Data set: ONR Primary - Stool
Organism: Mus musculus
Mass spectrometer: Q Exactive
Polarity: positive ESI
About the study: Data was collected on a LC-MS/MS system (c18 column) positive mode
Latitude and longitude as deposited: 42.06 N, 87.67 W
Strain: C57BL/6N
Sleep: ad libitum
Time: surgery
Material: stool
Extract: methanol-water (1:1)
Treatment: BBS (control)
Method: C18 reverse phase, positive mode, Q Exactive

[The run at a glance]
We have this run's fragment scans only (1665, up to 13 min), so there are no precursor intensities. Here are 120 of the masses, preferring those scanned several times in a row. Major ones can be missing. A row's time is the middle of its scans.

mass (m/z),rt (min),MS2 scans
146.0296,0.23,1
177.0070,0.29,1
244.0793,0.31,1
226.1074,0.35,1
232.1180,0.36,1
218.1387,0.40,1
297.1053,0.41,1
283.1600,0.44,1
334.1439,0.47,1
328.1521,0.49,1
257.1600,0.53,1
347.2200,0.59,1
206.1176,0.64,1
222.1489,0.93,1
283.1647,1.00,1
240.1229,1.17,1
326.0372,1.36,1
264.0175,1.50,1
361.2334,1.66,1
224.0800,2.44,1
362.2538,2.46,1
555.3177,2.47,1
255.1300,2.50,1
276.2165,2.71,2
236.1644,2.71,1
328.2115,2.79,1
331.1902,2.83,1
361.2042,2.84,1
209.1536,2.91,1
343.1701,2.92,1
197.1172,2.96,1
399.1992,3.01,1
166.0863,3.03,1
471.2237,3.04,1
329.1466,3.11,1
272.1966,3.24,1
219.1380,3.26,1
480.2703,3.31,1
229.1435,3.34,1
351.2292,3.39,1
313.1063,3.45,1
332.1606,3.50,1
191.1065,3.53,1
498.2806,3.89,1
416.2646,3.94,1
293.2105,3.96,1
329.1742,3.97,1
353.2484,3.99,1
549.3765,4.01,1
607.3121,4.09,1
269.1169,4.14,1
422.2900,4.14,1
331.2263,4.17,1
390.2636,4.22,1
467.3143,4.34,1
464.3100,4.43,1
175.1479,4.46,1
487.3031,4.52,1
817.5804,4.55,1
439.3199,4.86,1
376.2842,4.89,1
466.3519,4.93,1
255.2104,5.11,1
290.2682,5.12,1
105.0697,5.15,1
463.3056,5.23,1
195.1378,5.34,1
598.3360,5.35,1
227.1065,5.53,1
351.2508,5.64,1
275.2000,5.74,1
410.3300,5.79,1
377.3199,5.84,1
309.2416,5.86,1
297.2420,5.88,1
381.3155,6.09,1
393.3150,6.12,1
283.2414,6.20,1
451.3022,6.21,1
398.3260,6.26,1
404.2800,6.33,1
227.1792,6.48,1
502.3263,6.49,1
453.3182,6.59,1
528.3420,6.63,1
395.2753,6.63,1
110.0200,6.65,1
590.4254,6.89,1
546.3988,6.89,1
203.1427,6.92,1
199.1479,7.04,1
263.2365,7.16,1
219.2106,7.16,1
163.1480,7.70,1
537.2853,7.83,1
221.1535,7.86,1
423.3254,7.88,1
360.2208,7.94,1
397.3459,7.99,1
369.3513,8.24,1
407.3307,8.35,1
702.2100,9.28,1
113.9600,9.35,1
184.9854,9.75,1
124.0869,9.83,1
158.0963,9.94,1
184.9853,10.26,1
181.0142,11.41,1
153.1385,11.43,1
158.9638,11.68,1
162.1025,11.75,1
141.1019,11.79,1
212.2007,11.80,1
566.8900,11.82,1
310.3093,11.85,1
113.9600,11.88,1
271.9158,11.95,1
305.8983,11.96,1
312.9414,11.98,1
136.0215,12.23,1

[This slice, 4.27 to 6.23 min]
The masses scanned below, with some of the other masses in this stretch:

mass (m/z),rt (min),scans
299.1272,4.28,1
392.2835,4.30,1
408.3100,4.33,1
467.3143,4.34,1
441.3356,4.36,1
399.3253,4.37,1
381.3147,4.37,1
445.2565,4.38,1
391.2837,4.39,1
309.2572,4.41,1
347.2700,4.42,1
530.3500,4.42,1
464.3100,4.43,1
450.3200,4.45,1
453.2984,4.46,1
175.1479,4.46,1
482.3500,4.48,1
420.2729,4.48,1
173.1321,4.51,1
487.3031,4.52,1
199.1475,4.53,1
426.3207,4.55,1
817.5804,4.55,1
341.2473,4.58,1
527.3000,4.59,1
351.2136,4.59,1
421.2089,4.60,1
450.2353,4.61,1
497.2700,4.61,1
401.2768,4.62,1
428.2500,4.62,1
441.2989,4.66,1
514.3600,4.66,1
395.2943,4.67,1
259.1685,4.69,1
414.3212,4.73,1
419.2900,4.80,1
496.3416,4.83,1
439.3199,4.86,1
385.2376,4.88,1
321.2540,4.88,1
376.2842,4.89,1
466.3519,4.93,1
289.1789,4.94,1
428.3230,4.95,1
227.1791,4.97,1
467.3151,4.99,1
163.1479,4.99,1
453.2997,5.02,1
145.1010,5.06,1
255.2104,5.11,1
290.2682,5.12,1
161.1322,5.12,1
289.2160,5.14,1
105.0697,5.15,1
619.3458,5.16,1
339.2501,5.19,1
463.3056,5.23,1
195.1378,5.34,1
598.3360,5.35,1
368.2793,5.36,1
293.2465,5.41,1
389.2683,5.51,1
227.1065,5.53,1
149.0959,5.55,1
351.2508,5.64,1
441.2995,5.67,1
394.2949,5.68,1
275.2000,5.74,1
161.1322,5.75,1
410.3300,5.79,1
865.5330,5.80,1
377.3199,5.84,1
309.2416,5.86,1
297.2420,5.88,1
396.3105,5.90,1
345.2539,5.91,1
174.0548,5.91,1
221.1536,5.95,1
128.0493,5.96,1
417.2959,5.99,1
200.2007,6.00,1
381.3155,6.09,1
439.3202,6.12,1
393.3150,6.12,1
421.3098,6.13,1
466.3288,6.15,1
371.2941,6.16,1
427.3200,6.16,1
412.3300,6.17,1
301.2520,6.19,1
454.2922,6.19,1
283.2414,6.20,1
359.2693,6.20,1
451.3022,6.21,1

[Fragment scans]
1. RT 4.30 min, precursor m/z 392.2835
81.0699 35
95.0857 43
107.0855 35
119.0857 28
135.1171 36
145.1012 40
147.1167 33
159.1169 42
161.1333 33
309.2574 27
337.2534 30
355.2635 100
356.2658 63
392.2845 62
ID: By mass alone: 159.1169 C12H15+, 147.1167 C11H15+, 145.1012 C11H13+, 135.1171 C10H15+, 119.0857 C9H11+, 107.0855 C8H11+, 95.0857 C7H11+, 81.0699 C6H9+. Formula: undetermined. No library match.

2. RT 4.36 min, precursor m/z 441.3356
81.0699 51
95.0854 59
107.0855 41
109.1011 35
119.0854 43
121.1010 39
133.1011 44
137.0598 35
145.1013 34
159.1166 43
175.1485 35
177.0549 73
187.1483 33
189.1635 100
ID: By mass alone: 159.1166 C12H15+, 145.1013 C11H13+, 137.0598 C8H9O2+, 133.1011 C10H13+, 121.1010 C9H13+, 119.0854 C9H11+, 109.1011 C8H13+, 107.0855 C8H11+, 95.0854 C7H11+, 81.0699 C6H9+. Formula: undetermined. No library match.

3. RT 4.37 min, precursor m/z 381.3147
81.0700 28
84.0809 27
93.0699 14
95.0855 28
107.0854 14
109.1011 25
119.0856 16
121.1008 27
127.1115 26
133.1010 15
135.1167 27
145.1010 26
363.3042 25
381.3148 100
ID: Mass differences fit H2O to 363.3042. By mass alone: 145.1010 C11H13+, 135.1167 C10H15+, 133.1010 C10H13+, 127.1115 C8H15O+, 121.1008 C9H13+, 119.0856 C9H11+, 109.1011 C8H13+, 107.0854 C8H11+, 95.0855 C7H11+, 93.0699 C7H9+, 84.0809 C5H10N+, 81.0700 C6H9+. Formula: undetermined. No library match.

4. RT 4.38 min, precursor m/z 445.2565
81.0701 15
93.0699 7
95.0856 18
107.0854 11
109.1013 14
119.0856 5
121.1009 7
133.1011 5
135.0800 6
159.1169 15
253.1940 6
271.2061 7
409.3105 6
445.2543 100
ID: By mass alone: 159.1169 C12H15+, 133.1011 C10H13+, 121.1009 C9H13+, 119.0856 C9H11+, 109.1013 C8H13+, 107.0854 C8H11+, 95.0856 C7H11+, 93.0699 C7H9+, 81.0701 C6H9+. Formula: undetermined. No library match.

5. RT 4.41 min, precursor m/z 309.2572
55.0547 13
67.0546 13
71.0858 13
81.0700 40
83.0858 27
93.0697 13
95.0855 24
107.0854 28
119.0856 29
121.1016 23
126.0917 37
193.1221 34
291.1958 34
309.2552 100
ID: By mass alone: 121.1016 C9H13+, 119.0856 C9H11+, 107.0854 C8H11+, 95.0855 C7H11+, 93.0697 C7H9+, 83.0858 C6H11+, 81.0700 C6H9+, 71.0858 C5H11+, 67.0546 C5H7+, 55.0547 C4H7+. Formula: undetermined. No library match.

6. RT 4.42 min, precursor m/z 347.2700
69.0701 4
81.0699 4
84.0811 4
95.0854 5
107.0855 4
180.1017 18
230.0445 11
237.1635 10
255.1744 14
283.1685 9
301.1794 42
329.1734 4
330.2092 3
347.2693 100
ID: By mass alone: 107.0855 C8H11+, 95.0854 C7H11+, 84.0811 C5H10N+, 81.0699 C6H9+, 69.0701 C5H9+. Formula: undetermined. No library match.

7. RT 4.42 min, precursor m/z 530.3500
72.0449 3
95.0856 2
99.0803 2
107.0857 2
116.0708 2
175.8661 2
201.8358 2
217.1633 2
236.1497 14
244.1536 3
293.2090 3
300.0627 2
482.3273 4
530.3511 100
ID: By mass alone: 116.0708 C5H10NO2+, 107.0857 C8H11+, 99.0803 C6H11O+, 95.0856 C7H11+, 72.0449 C3H6NO+. Formula: undetermined. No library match.

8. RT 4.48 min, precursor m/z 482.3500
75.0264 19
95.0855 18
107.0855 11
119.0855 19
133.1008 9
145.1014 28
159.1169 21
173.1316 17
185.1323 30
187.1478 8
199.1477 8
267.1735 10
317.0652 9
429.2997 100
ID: By mass alone: 159.1169 C12H15+, 145.1014 C11H13+, 133.1008 C10H13+, 119.0855 C9H11+, 107.0855 C8H11+, 95.0855 C7H11+. Formula: undetermined. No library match.

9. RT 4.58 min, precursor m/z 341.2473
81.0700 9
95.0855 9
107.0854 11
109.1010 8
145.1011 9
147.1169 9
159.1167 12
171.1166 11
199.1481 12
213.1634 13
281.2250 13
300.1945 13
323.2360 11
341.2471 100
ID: Likely formula C23H36O4 ([M+H-2H2O]+, ion C23H33O2+). Class: Steroids and steroid derivatives.
Ranked candidates for C23H36O4 [M+H-2H2O]+:
- CC(CC(=O)O)C1CCC2C3C=CC4CC(O)CCC4(C)C3CC(O)C12C (0.08)
- CC(CC(=O)O)C1C=CC2C3C(O)CC4CC(O)CCC4(C)C3CCC12C (in silico) (0.03)
- other (0.89)
Peaks:
- 81.0700: C6H9+
- 95.0855: C7H11+
- 107.0854: C8H11+
- 109.1010: C8H13+
- 145.1011: C11H13+
- 147.1169: C11H15+
- 159.1167: C12H15+
- 171.1166: C13H15+
- 199.1481: C15H19+
- 213.1634: C16H21+
- 323.2360: C23H31O+ (H2O lost)
- 341.2471: C23H33O2+ (precursor)

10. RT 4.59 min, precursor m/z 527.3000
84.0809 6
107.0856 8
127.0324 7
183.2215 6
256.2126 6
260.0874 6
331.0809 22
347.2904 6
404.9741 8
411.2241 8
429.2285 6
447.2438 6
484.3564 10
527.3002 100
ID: By mass alone: 107.0856 C8H11+, 84.0809 C5H10N+. Formula: undetermined. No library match.

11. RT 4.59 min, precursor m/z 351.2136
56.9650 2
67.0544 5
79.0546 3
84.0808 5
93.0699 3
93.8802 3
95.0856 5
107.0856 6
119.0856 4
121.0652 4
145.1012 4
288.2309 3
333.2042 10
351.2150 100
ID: Mass differences fit H2O to 333.2042. By mass alone: 145.1012 C11H13+, 121.0652 C8H9O+, 119.0856 C9H11+, 107.0856 C8H11+, 95.0856 C7H11+, 93.0699 C7H9+, 84.0808 C5H10N+, 79.0546 C6H7+, 67.0544 C5H7+. Formula: undetermined. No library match.

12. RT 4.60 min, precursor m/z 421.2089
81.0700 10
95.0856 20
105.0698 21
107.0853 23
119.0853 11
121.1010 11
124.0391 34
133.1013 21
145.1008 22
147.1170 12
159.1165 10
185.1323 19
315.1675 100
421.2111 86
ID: Tentative composition C23H30N2NaO4+.
Peaks:
- 81.0700: C6H9+
- 95.0856: C7H11+
- 105.0698: C8H9+
- 107.0853: C8H11+
- 119.0853: C9H11+
- 121.1010: C9H13+
- 124.0391: C6H6NO2+
- 133.1013: C10H13+
- 145.1008: C11H13+
- 147.1170: C11H15+
- 159.1165: C12H15+
- 185.1323: C14H17+
- 315.1675: C16H24N2NaO3+
- 421.2111: C23H30N2NaO4+ (precursor)

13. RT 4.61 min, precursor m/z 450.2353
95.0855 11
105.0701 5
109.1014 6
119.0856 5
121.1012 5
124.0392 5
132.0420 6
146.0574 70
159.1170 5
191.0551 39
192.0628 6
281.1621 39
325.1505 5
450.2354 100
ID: By mass alone: 159.1170 C12H15+, 124.0392 C6H6NO2+, 121.1012 C9H13+, 119.0856 C9H11+, 109.1014 C8H13+, 105.0701 C8H9+, 95.0855 C7H11+. Formula: undetermined. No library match.

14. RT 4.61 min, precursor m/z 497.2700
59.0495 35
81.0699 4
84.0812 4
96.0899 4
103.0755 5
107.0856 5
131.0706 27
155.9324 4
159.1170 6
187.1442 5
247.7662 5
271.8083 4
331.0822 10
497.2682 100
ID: By mass alone: 159.1170 C12H15+, 131.0706 C6H11O3+, 107.0856 C8H11+, 103.0755 C5H11O2+, 84.0812 C5H10N+, 81.0699 C6H9+, 59.0495 C3H7O+. Candidate ion formulas, none certain: C21H41N2O11+, score 0.26. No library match.

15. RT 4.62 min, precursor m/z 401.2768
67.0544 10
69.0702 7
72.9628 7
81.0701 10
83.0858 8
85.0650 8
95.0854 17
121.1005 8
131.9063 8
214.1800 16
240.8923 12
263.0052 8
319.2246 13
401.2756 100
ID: Tentative composition C22H38N2NaO3+. This scan alone may not settle the call.
Ranked candidates for C22H38N2O3 [M+Na]+:
- CC(C)NC(=O)C(C)C1CCC2(C)CCC(NC(=O)C3CC3)C(C)C2C1O (0.10)
- CC(=O)NC1CCC2(C)CCC(C(C)C(=O)N3CCCCC3)C(O)C2C1C (0.05)
- CC(=O)NC1CCC2(C)CCC(C(C)C(=O)NC3CCCC3)C(O)C2C1C (0.03)
- other (0.82)
Peaks:
- 67.0544: C5H7+
- 69.0702: C5H9+
- 81.0701: C6H9+
- 83.0858: C6H11+
- 85.0650: C5H9O+
- 95.0854: C7H11+
- 121.1005: C9H13+
- 214.1800: C12H24NO2+
- 319.2246: C18H32NaO3+ (C4H6N2 lost)
- 401.2756: C22H38N2NaO3+ (precursor)

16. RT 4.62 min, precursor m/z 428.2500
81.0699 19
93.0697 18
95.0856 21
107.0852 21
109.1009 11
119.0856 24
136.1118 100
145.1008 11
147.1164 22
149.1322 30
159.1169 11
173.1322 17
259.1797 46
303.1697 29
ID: By mass alone: 173.1322 C13H17+, 159.1169 C12H15+, 149.1322 C11H17+, 147.1164 C11H15+, 145.1008 C11H13+, 136.1118 C9H14N+, 119.0856 C9H11+, 109.1009 C8H13+, 107.0852 C8H11+, 95.0856 C7H11+, 93.0697 C7H9+, 81.0699 C6H9+. Formula: undetermined. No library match.

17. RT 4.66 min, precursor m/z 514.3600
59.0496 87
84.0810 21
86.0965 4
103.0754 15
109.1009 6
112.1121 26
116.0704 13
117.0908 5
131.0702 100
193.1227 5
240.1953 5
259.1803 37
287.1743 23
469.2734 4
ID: Tentative composition C24H52NO10+.
Peaks:
- 59.0496: C3H7O+
- 103.0754: C5H11O2+
- 109.1009: C8H13+
- 117.0908: C6H13O2+
- 131.0702: C6H11O3+
- 193.1227: C12H17O2+
- 240.1953: C14H26NO2+

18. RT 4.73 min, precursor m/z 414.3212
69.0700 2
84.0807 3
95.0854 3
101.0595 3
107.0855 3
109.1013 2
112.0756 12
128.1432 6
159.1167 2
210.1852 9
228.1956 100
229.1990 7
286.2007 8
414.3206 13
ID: Tentative composition C23H44NO5+. This scan alone may not settle the call.
Peaks:
- 112.0756: C6H10NO+
- 128.1432: C8H18N+
- 210.1852: C13H24NO+
- 228.1956: C13H26NO2+
- 286.2007: C15H28NO4+
- 414.3206: C23H44NO5+ (precursor)

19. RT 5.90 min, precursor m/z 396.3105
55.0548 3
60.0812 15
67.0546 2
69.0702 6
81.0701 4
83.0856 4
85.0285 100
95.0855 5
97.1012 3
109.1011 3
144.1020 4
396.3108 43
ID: The ion is C23H42NO4+. Class: Fatty Acyls.
Peaks:
- 60.0812: C3H10N+
- 69.0702: C5H9+
- 81.0701: C6H9+
- 83.0856: C6H11+
- 85.0285: C4H5O2+
- 95.0855: C7H11+
- 144.1020: C7H14NO2+
- 396.3108: C23H42NO4+ (precursor)

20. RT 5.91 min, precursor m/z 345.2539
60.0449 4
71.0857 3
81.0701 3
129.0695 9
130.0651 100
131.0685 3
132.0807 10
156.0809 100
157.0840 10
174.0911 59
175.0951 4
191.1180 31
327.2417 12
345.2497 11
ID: Likely formula C21H32N2O2 ([M+H]+, ion C21H33N2O2+). Class: Indoles and derivatives.
Ranked candidates for C21H32N2O2 [M+H]+:
- CCCCCCCCCC(=O)NC(CO)Cc1c[nH]c2ccccc12 (in silico) (0.21)
- other (0.79)
Peaks:
- 129.0695: C10H9+
- 130.0651: C9H8N+
- 132.0807: C9H10N+
- 156.0809: C11H10N+
- 174.0911: C11H12NO+
- 191.1180: C11H15N2O+
- 327.2417: C21H31N2O+ (H2O lost)
- 345.2497: C21H33N2O2+ (precursor)

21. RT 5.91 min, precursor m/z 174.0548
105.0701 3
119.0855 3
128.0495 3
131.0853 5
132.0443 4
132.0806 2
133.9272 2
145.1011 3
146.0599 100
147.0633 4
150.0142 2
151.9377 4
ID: The ion is C10H8NO2+.
Ranked candidates:
- (2-oxo-2,3-dihydro-1H-indol-3-yl)acetic acid, O=C(O)CC1C(O)=Nc2ccccc21 as [M+H-H2O]+ (0.26)
- N-Phenylmaleimide, O=C1C=CC(=O)N1c1ccccc1 as [M+H]+ (0.04)
- other (0.70)
Peaks:
- 132.0443: C8H6NO+ (C2H2O lost)
- 146.0599: C9H8NO+ (CO lost)

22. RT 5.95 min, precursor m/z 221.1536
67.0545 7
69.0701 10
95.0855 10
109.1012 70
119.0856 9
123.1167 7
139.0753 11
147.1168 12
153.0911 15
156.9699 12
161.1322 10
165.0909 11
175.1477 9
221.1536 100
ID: The ion is C14H21O2+.
Peaks:
- 67.0545: C5H7+
- 69.0701: C5H9+
- 95.0855: C7H11+
- 109.1012: C8H13+
- 119.0856: C9H11+
- 123.1167: C9H15+ (C5H6O2 lost)
- 139.0753: C8H11O2+ (C6H10 lost)
- 147.1168: C11H15+ (C3H6O2 lost)
- 153.0911: C9H13O2+ (C5H8 lost)
- 161.1322: C12H17+ (C2H4O2 lost)
- 165.0909: C10H13O2+ (C4H8 lost)
- 175.1477: C13H19+ (CH2O2 lost)
- 221.1536: C14H21O2+ (precursor)

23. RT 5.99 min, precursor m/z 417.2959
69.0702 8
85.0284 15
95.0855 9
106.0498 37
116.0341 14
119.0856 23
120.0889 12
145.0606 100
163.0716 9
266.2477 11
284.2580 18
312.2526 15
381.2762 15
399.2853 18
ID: Likely formula C21H40N2O6 ([M+H]+, ion C21H41N2O6+). Class: Carboxylic acids and derivatives.
Ranked candidates for C21H40N2O6 [M+H]+:
- CCCCCCCCCCCCCC(O)CC(=O)NCC(=O)NC(CO)C(=O)O (in silico) (0.15)
- CC(C)CCCCCCCCCCC(O)CC(=O)NCC(=O)NC(CO)C(=O)O (in silico) (0.06)
- other (0.79)
Peaks:
- 69.0702: C5H9+
- 85.0284: C4H5O2+
- 95.0855: C7H11+
- 106.0498: C3H8NO3+
- 116.0341: C4H6NO3+
- 119.0856: C9H11+
- 145.0606: C5H9N2O3+
- 163.0716: C5H11N2O4+
- 266.2477: C17H32NO+
- 284.2580: C17H34NO2+
- 312.2526: C18H34NO3+
- 399.2853: C21H39N2O5+ (H2O lost)

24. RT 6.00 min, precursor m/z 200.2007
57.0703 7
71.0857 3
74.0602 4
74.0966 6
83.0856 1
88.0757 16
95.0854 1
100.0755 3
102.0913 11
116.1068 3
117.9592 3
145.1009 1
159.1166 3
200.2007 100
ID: Likely formula C12H25NO ([M+H]+, ion C12H26NO+). Class: Fatty Acyls.
Ranked candidates for C12H25NO [M+H]+:
- Dodecanamide, CCCCCCCCCCCC(N)=O (0.38)
- N,N-Dimethyldecanamide, CCCCCCCCCC(=O)N(C)C (0.06)
- other (0.56)
Peaks:
- 57.0703: C4H9+
- 71.0857: C5H11+
- 74.0602: C3H8NO+
- 74.0966: C4H12N+
- 83.0856: C6H11+
- 88.0757: C4H10NO+
- 95.0854: C7H11+
- 100.0755: C5H10NO+
- 102.0913: C5H12NO+ (C7H14 lost)
- 116.1068: C6H14NO+ (C6H12 lost)
- 200.2007: C12H26NO+ (precursor)

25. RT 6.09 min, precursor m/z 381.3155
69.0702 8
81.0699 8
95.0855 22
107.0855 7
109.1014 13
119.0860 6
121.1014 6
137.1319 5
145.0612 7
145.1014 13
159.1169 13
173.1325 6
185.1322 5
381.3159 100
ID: The ion is C27H41O+. Class: Steroids and steroid derivatives.
Peaks:
- 69.0702: C5H9+
- 81.0699: C6H9+
- 95.0855: C7H11+
- 107.0855: C8H11+
- 109.1014: C8H13+
- 119.0860: C9H11+
- 121.1014: C9H13+
- 137.1319: C10H17+
- 145.1014: C11H13+
- 159.1169: C12H15+
- 173.1325: C13H17+
- 185.1322: C14H17+
- 381.3159: C27H41O+ (precursor)

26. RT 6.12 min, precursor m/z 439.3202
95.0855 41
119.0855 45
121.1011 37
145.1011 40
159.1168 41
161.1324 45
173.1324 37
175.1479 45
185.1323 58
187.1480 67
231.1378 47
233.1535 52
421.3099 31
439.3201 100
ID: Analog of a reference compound (CC(=CCCC(C)C1CCC2(C)C3=CCC4C(C)(C)C(=O)CCC4(C)C3CCC12C)C(=O)O); mass difference -16.0313, -CH4. Ion C29H43O3+, neutral C29H42O3. The scaffold is a hypothesis.
Peaks:
- 95.0855: C7H11+
- 119.0855: C9H11+
- 121.1011: C9H13+
- 145.1011: C11H13+
- 159.1168: C12H15+
- 161.1324: C12H17+
- 173.1324: C13H17+
- 175.1479: C13H19+
- 185.1323: C14H17+
- 187.1480: C14H19+
- 231.1378: C15H19O2+
- 233.1535: C15H21O2+
- 421.3099: C29H41O2+ (H2O lost)
- 439.3201: C29H43O3+ (precursor)

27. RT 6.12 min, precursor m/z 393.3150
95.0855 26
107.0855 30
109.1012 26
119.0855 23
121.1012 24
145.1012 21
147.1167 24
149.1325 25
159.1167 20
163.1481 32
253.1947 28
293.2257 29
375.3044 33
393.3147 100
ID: The ion is C28H41O+.
Peaks:
- 95.0855: C7H11+
- 107.0855: C8H11+
- 109.1012: C8H13+
- 119.0855: C9H11+
- 121.1012: C9H13+
- 145.1012: C11H13+
- 147.1167: C11H15+
- 149.1325: C11H17+
- 159.1167: C12H15+
- 163.1481: C12H19+
- 253.1947: C19H25+
- 293.2257: C22H29+
- 375.3044: C28H39+ (H2O lost)
- 393.3147: C28H41O+ (precursor)

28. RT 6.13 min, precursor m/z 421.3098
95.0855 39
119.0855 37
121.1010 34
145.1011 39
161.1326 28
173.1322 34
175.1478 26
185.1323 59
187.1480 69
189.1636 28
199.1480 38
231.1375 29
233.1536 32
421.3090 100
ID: The ion is C29H41O2+.
Peaks:
- 95.0855: C7H11+
- 119.0855: C9H11+
- 121.1010: C9H13+
- 145.1011: C11H13+
- 161.1326: C12H17+
- 173.1322: C13H17+
- 175.1478: C13H19+
- 185.1323: C14H17+
- 187.1480: C14H19+
- 189.1636: C14H21+
- 199.1480: C15H19+
- 231.1375: C15H19O2+
- 233.1536: C15H21O2+
- 421.3090: C29H41O2+ (precursor)

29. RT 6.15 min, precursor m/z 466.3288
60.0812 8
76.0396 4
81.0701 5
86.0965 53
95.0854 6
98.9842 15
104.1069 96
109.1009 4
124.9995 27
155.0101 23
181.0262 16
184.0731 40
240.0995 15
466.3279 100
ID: [M+H]+ of LPC O-15:1, C23H48NO6P.
Peaks:
- 60.0812: C3H10N+
- 76.0396: C2H6NO2+
- 81.0701: C6H9+
- 86.0965: C5H12N+
- 95.0854: C7H11+
- 98.9842: H4O4P+
- 104.1069: C5H14NO+
- 124.9995: C2H6O4P+
- 155.0101: C3H8O5P+
- 181.0262: C5H10O5P+
- 184.0731: C5H15NO4P+
- 240.0995: C8H19NO5P+
- 466.3279: C23H49NO6P+ (precursor)

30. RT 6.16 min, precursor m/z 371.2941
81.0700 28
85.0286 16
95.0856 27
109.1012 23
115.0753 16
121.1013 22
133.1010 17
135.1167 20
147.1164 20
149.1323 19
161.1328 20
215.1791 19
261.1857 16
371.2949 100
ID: The ion is C25H39O2+. Class: Steroids and steroid derivatives.
Peaks:
- 81.0700: C6H9+
- 85.0286: C4H5O2+
- 95.0856: C7H11+
- 109.1012: C8H13+
- 115.0753: C6H11O2+
- 121.1013: C9H13+
- 133.1010: C10H13+
- 135.1167: C10H15+
- 147.1164: C11H15+
- 149.1323: C11H17+
- 161.1328: C12H17+
- 215.1791: C16H23+
- 261.1857: C17H25O2+
- 371.2949: C25H39O2+ (precursor)

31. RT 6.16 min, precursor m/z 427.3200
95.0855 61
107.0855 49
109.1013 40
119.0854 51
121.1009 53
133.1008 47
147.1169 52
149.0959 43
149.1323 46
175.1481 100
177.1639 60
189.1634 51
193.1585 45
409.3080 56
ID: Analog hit: Asiatic Acid | CC1CCC2(C(=O)O)CCC3(C)C(=CCC4C5(C)CC(O)C(O)C(C)(CO)C5CCC43C)C2C1C | [M+H-H2O]+ | delta -44.0262 | -C2H4O. That gives C28H43O3+. Treat the relationship as a lead only.
Peaks:
- 95.0855: C7H11+
- 107.0855: C8H11+
- 109.1013: C8H13+
- 119.0854: C9H11+
- 121.1009: C9H13+
- 133.1008: C10H13+
- 147.1169: C11H15+
- 149.1323: C11H17+
- 175.1481: C13H19+
- 177.1639: C13H21+
- 189.1634: C14H21+

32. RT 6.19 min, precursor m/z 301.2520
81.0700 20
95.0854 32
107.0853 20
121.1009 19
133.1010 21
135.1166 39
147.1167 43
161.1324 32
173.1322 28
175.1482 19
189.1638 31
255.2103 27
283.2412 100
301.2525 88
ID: The ion is C21H33O+. Class: Steroids and steroid derivatives.
Peaks:
- 81.0700: C6H9+
- 95.0854: C7H11+
- 107.0853: C8H11+
- 121.1009: C9H13+
- 133.1010: C10H13+
- 135.1166: C10H15+
- 147.1167: C11H15+
- 161.1324: C12H17+
- 173.1322: C13H17+
- 175.1482: C13H19+
- 189.1638: C14H21+
- 255.2103: C19H27+ (C2H6O lost)
- 283.2412: C21H31+ (H2O lost)
- 301.2525: C21H33O+ (precursor)

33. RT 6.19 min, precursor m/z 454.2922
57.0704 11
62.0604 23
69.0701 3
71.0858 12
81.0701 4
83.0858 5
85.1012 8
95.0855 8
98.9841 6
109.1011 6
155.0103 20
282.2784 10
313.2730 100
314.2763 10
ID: lysophosphatidylethanolamine; LPE 16:0; C21H44NO7P; [M+H]+. Branching and the place of the chain on the backbone are not determined.
Peaks:
- 57.0704: C4H9+
- 62.0604: C2H8NO+
- 71.0858: C5H11+
- 81.0701: C6H9+
- 83.0858: C6H11+
- 85.1012: C6H13+
- 95.0855: C7H11+
- 98.9841: H4O4P+
- 109.1011: C8H13+
- 155.0103: C3H8O5P+
- 282.2784: C18H36NO+
- 313.2730: C19H37O3+

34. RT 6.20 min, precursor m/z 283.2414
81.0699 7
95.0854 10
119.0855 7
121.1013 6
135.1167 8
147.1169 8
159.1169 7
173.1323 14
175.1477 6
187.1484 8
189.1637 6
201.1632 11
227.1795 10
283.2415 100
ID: The ion is C21H31+.
Ranked candidates for C21H34O2 [M+H-2H2O]+:
- C=CC1CCC2C3C(O)CC4CC(O)CCC4(C)C3CCC12C (0.16)
- C=CC1CCC2C3CCC4CC(O)CCC4(C)C3CC(O)C12C (0.09)
- other (0.75)
Peaks:
- 81.0699: C6H9+
- 95.0854: C7H11+
- 119.0855: C9H11+
- 121.1013: C9H13+
- 135.1167: C10H15+
- 147.1169: C11H15+
- 159.1169: C12H15+
- 173.1323: C13H17+
- 175.1477: C13H19+
- 187.1484: C14H19+ (C7H12 lost)
- 189.1637: C14H21+ (C7H10 lost)
- 201.1632: C15H21+ (C6H10 lost)
- 227.1795: C17H23+ (C4H8 lost)
- 283.2415: C21H31+ (precursor)

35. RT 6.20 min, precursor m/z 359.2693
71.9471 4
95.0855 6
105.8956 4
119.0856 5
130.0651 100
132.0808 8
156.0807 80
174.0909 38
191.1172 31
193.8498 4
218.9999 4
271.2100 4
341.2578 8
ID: Likely formula C22H34N2O2 ([M+H]+, ion C22H35N2O2+). Class: Indoles and derivatives.
Ranked candidates for C22H34N2O2 [M+H]+:
- CCCCCCCCCCC(=O)NC(CO)Cc1c[nH]c2ccccc12 (in silico) (0.21)
- other (0.79)
Peaks:
- 95.0855: C7H11+
- 119.0856: C9H11+
- 130.0651: C9H8N+
- 132.0808: C9H10N+
- 156.0807: C11H10N+
- 174.0909: C11H12NO+
- 191.1172: C11H15N2O+
- 341.2578: C22H33N2O+ (H2O lost)

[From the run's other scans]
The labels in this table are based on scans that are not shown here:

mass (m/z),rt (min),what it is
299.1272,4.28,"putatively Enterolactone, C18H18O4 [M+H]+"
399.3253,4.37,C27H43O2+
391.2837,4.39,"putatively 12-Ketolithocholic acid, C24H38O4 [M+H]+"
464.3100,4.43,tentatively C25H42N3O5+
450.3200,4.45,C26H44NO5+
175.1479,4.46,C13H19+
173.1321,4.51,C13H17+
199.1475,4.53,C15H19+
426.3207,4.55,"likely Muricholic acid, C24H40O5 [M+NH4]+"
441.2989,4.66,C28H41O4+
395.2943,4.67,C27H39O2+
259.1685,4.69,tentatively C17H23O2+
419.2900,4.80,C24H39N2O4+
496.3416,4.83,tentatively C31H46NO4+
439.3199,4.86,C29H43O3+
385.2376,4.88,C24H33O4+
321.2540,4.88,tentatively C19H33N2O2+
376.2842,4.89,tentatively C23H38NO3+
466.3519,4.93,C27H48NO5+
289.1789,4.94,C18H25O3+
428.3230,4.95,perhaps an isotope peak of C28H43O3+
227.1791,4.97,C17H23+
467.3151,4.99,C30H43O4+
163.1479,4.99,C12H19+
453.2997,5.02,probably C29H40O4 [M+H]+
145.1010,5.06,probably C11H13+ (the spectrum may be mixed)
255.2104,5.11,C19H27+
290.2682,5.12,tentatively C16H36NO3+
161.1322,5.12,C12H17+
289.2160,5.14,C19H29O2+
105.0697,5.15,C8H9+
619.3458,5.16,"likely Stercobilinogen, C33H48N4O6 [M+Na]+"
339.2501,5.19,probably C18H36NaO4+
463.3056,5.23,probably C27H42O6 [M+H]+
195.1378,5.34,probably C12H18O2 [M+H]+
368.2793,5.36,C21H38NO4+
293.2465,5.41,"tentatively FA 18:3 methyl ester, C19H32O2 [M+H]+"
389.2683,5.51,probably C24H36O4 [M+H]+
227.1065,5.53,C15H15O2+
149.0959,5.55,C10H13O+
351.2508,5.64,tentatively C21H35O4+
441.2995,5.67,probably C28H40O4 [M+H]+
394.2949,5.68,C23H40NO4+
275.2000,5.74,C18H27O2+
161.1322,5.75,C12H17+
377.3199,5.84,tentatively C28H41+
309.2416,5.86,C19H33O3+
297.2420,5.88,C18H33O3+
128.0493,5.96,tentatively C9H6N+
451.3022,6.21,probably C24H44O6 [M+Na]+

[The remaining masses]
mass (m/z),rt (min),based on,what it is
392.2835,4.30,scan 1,no label
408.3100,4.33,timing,probably [M+NH4]+ of the molecule that gives 391.2837 (putatively 12-Ketolithocholic acid)
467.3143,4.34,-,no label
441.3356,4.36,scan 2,no label
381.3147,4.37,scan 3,no label
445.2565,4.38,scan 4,no label
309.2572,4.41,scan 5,no label
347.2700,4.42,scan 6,no label
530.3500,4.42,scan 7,no label
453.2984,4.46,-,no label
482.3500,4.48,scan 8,no label
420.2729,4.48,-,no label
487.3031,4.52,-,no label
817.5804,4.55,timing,probably [2M+H]+ of the molecule that gives 426.3207 (likely Muricholic acid)
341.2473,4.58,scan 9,probably C23H36O4 [M+H-2H2O]+
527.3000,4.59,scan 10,no label
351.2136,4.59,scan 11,no label
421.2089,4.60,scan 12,tentatively C23H30N2NaO4+
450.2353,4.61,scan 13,no label
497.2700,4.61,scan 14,no label
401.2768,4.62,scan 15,tentatively C22H38N2NaO3+
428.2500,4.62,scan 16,no label
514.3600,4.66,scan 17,tentatively C24H52NO10+
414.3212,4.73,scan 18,tentatively C23H44NO5+
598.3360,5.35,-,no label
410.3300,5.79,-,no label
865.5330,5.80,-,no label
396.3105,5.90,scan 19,C23H42NO4+
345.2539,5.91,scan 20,probably C21H32N2O2 [M+H]+
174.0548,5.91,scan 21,C10H8NO2+
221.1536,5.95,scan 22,C14H21O2+
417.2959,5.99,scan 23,probably C21H40N2O6 [M+H]+
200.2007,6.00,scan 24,probably C12H25NO [M+H]+
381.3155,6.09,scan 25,C27H41O+
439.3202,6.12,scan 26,C29H43O3+
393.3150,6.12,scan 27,C28H41O+
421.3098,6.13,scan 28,C29H41O2+
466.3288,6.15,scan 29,"LPC O-15:1, C23H48NO6P [M+H]+"
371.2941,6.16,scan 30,C25H39O2+
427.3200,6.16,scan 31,C28H43O3+
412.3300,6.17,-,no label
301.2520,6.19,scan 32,C21H33O+
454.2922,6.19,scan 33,"LPE 16:0, C21H44NO7P [M+H]+"
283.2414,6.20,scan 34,C21H31+
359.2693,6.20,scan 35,probably C22H34N2O2 [M+H]+

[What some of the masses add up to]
- At 4.39 min, 2 masses probably come from one molecule, putatively 12-Ketolithocholic acid (C24H38O4): 391.2837 [M+H]+ and 408.3100 [M+NH4]+.
- At 4.55 min, 2 masses probably come from one molecule, likely Muricholic acid (C24H40O5): 426.3207 [M+NH4]+ and 817.5804 [2M+H]+.